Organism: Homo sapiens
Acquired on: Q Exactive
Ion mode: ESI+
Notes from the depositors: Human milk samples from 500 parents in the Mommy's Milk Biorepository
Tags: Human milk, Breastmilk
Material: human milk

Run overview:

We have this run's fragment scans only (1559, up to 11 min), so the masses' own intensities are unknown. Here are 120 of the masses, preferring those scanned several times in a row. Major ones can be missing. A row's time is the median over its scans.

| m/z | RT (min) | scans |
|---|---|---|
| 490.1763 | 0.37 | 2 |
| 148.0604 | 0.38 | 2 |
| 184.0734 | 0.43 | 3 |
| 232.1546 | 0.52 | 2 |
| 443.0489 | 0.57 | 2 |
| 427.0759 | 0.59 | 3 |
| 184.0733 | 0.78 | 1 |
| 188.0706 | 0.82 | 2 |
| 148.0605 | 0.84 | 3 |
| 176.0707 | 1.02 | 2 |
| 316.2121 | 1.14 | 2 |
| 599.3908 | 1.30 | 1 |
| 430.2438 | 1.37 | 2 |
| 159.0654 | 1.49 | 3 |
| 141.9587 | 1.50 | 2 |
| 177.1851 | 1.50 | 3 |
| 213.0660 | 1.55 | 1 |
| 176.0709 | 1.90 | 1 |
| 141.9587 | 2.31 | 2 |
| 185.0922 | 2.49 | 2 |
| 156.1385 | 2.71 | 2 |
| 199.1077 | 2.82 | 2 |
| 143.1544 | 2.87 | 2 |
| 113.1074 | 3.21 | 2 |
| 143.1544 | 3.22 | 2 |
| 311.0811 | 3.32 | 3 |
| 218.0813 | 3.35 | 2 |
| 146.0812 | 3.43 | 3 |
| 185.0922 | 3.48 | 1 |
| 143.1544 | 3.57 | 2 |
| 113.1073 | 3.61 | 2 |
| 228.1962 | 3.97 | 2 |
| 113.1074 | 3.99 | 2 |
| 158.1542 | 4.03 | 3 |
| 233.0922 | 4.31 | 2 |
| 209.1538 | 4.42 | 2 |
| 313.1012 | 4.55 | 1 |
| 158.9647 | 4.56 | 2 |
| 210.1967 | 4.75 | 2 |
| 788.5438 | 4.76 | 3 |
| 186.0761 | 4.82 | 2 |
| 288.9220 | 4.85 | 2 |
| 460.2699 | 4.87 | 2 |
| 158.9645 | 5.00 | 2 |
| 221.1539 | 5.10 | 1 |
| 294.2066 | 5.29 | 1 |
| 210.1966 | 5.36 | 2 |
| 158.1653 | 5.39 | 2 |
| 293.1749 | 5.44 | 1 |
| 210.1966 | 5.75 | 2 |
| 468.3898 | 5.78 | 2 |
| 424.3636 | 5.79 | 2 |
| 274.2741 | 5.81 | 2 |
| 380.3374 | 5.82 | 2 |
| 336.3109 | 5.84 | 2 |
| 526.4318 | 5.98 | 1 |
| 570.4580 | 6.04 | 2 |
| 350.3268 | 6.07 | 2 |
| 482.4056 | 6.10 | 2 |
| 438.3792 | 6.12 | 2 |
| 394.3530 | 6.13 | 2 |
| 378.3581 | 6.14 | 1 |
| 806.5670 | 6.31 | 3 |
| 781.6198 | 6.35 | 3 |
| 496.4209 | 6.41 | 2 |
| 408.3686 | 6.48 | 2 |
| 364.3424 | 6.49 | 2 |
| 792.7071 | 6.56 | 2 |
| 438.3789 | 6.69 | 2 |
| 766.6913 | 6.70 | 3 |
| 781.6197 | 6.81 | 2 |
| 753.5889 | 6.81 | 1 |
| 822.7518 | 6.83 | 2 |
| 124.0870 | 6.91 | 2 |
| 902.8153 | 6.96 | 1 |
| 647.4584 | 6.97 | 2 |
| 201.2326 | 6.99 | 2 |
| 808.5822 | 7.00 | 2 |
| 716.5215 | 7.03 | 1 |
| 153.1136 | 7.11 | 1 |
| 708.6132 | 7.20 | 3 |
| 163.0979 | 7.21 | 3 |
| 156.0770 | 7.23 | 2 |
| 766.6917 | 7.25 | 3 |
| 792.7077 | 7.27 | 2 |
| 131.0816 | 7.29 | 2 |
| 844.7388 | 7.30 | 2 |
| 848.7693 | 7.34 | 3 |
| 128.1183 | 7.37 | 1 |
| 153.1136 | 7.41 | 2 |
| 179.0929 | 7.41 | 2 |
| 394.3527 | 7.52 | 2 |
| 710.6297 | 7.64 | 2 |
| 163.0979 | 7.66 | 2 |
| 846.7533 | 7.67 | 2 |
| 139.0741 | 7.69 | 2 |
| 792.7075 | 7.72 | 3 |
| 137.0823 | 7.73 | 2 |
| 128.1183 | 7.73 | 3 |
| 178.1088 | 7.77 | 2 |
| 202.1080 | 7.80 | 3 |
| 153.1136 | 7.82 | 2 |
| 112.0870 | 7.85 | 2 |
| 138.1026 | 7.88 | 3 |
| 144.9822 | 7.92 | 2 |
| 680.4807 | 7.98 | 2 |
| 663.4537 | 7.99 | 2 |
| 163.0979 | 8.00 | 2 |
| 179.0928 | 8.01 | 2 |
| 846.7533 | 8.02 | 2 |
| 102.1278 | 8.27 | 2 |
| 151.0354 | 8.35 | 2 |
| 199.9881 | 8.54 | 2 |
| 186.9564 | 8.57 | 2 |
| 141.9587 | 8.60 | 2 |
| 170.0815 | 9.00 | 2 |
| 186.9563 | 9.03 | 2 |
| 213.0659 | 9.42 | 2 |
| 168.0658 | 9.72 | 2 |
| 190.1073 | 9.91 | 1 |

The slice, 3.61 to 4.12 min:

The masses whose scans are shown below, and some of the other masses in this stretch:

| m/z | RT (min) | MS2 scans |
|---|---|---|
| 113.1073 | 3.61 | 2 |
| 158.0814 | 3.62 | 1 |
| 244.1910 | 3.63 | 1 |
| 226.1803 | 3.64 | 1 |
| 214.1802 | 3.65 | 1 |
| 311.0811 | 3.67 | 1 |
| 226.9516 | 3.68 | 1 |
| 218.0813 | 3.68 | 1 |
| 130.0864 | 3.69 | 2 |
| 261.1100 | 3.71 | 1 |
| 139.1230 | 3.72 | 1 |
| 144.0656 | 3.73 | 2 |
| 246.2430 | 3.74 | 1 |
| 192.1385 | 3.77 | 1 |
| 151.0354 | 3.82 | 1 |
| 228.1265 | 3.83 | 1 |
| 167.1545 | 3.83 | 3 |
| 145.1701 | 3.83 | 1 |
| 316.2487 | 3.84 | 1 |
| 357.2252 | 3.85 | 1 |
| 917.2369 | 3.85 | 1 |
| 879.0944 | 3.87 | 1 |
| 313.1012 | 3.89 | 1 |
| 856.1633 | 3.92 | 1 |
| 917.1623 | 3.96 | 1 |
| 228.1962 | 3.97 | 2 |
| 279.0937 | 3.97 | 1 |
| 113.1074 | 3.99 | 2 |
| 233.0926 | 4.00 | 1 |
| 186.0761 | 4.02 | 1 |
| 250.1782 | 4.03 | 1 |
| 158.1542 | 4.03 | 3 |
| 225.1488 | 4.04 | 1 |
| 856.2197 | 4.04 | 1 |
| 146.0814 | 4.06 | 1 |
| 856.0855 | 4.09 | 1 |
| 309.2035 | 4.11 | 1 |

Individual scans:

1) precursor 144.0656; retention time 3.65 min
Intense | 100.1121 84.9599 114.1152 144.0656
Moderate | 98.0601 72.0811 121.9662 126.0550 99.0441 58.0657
Ion formula C6H10NO3+; adduct and structure open. This ion alone may not settle the call. Some main peaks are unassigned, so the spectrum may be mixed.

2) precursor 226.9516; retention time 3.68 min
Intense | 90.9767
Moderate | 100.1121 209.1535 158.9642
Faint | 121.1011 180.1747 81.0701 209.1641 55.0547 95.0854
Likely salt cluster ion. Confidence 0.97.

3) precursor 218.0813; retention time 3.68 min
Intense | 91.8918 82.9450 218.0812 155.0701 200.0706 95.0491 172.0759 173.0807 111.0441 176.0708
Ion formula C12H12NO3+; adduct and structure open. A better scan would help confirm this.

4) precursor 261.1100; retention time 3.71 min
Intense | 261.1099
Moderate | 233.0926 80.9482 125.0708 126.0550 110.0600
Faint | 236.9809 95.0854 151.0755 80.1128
Ion formula C13H18NaO4+; adduct and structure open. This ion alone may not settle the call.

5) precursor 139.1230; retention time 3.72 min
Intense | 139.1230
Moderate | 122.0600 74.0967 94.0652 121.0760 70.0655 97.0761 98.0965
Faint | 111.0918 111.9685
Tentative composition C8H15N2+. Confidence 0.85.
Assigned peaks:
  70.0655 C4H8N+ (C4H7N lost)
  74.0967 C4H12N+ (C4H3N lost)
  94.0652 C6H8N+ (C2H7N lost)
  97.0761 C5H9N2+ (C3H6 lost)
  98.0965 C6H12N+ (C2H3N lost)
  111.0918 C6H11N2+ (C2H4 lost)
  139.1230 C8H15N2+ (precursor)

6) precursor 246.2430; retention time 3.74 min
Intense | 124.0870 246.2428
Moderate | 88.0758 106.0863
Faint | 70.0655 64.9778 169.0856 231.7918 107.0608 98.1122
Tentative composition C14H32NO2+.

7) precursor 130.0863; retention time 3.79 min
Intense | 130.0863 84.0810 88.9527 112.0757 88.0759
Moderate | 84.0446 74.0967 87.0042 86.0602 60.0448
Likely formula C6H11NO2 ([M+H]+, ion C6H12NO2+). Confidence 0.80.
Assigned peaks:
  60.0448 C2H6NO+ (C4H6O lost)
  74.0967 C4H12N+ (C2O2 lost)
  84.0446 C4H6NO+ (C2H6O lost)
  84.0810 C5H10N+ (CH2O2 lost)
  86.0602 C4H8NO+ (C2H4O lost)
  88.0759 C4H10NO+ (C2H2O lost)
  112.0757 C6H10NO+ (H2O lost)
  130.0863 C6H12NO2+ (precursor)

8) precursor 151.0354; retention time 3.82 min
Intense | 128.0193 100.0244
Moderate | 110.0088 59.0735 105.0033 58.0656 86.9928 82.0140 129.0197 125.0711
Likely magnesium adduct ion: MgC5H7N2O2+. A better scan would help confirm this. Confidence 0.77.

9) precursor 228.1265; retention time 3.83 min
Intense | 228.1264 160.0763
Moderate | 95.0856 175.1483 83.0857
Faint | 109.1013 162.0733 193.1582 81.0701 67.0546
Formula candidates: C11H19ClN3+, score 0.15. Small ions: 109.1013 C8H13+, 95.0856 C7H11+, 83.0857 C6H11+, 81.0701 C6H9+, 67.0546 C5H7+.

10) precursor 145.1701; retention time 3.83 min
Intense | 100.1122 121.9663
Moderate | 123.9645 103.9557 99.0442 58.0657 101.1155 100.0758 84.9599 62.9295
Likely formula C8H20N2 ([M+H]+, ion C8H21N2+). Some main peaks are unassigned, so the spectrum may be mixed.

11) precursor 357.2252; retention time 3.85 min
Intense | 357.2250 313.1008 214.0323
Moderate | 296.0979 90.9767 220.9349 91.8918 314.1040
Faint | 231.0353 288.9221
Tentative composition C17H34NaO6+. This ion alone may not settle the call. Some main peaks are unassigned, so the spectrum may be mixed.

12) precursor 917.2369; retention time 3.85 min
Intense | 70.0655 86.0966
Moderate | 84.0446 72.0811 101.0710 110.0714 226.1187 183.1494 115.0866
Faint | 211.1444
Small ions: 115.0866 C5H11N2O+, 110.0714 C5H8N3+, 101.0710 C4H9N2O+, 86.0966 C5H12N+, 84.0446 C4H6NO+, 72.0811 C4H10N+, 70.0655 C4H8N+.

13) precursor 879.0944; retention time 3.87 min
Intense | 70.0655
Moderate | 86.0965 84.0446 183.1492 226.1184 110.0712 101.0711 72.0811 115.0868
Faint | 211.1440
Small ions: 115.0868 C5H11N2O+, 110.0712 C5H8N3+, 101.0711 C4H9N2O+, 86.0965 C5H12N+, 84.0446 C4H6NO+, 72.0811 C4H10N+, 70.0655 C4H8N+.

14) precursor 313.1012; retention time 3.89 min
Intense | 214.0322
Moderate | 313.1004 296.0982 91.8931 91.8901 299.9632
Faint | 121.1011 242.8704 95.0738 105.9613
Formula candidates: C17H17N2O2S+, score 0.15. Small ions: 121.1011 C9H13+.

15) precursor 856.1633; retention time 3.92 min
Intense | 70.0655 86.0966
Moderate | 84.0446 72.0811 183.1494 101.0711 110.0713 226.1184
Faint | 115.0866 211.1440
Small ions: 115.0866 C5H11N2O+, 110.0713 C5H8N3+, 101.0711 C4H9N2O+, 86.0966 C5H12N+, 84.0446 C4H6NO+, 72.0811 C4H10N+, 70.0655 C4H8N+.

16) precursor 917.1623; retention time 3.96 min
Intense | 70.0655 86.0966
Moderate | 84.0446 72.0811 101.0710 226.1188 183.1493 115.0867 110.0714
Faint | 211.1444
Small ions: 115.0867 C5H11N2O+, 110.0714 C5H8N3+, 101.0710 C4H9N2O+, 86.0966 C5H12N+, 84.0446 C4H6NO+, 72.0811 C4H10N+, 70.0655 C4H8N+.

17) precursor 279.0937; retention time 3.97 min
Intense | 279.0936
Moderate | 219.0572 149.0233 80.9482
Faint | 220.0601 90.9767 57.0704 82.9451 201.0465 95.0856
Ion formula C18H16OP+; adduct and structure open.

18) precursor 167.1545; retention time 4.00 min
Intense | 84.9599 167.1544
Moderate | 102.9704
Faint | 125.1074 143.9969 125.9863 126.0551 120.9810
Tentative composition C10H19N2+. This ion alone may not settle the call. Some main peaks are unassigned, so the spectrum may be mixed.

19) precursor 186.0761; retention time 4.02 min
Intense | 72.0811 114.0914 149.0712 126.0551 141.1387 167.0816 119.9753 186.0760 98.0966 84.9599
Tentative composition C8H12NO4+.

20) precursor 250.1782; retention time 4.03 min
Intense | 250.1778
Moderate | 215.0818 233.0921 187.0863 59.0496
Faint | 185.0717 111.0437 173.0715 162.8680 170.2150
Ion formula C13H25NNaO2+; adduct and structure open. This ion alone may not settle the call.

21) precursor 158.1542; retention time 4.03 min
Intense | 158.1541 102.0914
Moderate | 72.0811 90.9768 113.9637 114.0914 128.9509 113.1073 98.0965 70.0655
Likely formula C9H19NO ([M+H]+, ion C9H20NO+).

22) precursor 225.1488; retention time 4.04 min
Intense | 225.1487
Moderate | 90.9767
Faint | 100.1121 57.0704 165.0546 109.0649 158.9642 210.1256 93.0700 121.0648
Likely formula C13H20O3 ([M+H]+, ion C13H21O3+).

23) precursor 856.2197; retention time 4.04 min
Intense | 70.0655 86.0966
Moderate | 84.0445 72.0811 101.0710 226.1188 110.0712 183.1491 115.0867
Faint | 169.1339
Small ions: 169.1339 C9H17N2O+, 115.0867 C5H11N2O+, 110.0712 C5H8N3+, 101.0710 C4H9N2O+, 86.0966 C5H12N+, 84.0445 C4H6NO+, 72.0811 C4H10N+, 70.0655 C4H8N+.

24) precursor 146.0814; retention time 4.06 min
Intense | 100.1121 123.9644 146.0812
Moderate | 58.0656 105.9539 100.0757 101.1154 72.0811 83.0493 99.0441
Tentative composition C6H12NO3+. Some main peaks are unassigned, so the spectrum may be mixed.

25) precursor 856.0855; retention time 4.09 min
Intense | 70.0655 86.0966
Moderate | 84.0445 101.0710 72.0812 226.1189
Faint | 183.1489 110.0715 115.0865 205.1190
Small ions: 115.0865 C5H11N2O+, 110.0715 C5H8N3+, 101.0710 C4H9N2O+, 86.0966 C5H12N+, 84.0445 C4H6NO+, 72.0812 C4H10N+, 70.0655 C4H8N+.

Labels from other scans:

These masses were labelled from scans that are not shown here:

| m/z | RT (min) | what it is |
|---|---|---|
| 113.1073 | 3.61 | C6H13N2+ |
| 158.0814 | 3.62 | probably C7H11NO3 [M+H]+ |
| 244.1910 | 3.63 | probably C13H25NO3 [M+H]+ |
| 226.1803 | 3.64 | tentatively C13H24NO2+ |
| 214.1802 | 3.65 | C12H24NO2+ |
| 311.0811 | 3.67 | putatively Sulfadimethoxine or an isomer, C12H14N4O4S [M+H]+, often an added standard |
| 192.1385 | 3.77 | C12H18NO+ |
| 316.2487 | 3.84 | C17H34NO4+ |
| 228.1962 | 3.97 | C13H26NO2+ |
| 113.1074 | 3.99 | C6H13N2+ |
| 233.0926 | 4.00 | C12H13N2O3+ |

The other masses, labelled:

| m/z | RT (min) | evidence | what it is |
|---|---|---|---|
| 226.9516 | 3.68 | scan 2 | probably a salt cluster ion |
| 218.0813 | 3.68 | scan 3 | probably C12H12NO3+ |
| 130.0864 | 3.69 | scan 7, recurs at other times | probably C6H11NO2 [M+H]+ (perhaps background, or a peak's tail) |
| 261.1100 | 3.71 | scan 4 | probably C13H18NaO4+ |
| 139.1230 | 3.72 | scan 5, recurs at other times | tentatively C8H15N2+ (perhaps background, or a peak's tail) |
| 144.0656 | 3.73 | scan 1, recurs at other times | probably C6H10NO3+ (the spectrum may be mixed) (perhaps background, or a peak's tail) |
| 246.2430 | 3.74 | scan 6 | tentatively C14H32NO2+ |
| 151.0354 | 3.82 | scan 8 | probably a magnesium adduct ion |
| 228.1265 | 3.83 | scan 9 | unknown |
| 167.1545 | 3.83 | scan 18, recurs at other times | tentatively C10H19N2+ (the spectrum may be mixed) (perhaps background, or a peak's tail) |
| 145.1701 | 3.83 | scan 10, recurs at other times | probably C8H20N2 [M+H]+ (the spectrum may be mixed) (perhaps background, or a peak's tail) |
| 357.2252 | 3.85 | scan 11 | tentatively C17H34NaO6+ (the spectrum may be mixed) |
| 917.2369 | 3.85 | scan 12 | unknown |
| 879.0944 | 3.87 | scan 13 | unknown |
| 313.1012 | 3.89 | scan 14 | unknown |
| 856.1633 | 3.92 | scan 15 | unknown |
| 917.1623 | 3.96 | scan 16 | unknown |
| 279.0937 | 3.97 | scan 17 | probably C18H16OP+ |
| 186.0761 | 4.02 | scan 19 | tentatively C8H12NO4+ |
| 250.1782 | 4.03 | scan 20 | probably C13H25NNaO2+ |
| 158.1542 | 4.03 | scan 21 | probably C9H19NO [M+H]+ |
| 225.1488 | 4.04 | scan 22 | probably C13H20O3 [M+H]+ |
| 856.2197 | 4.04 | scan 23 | unknown |
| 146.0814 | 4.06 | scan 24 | tentatively C6H12NO3+ (the spectrum may be mixed) |
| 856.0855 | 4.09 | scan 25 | unknown |
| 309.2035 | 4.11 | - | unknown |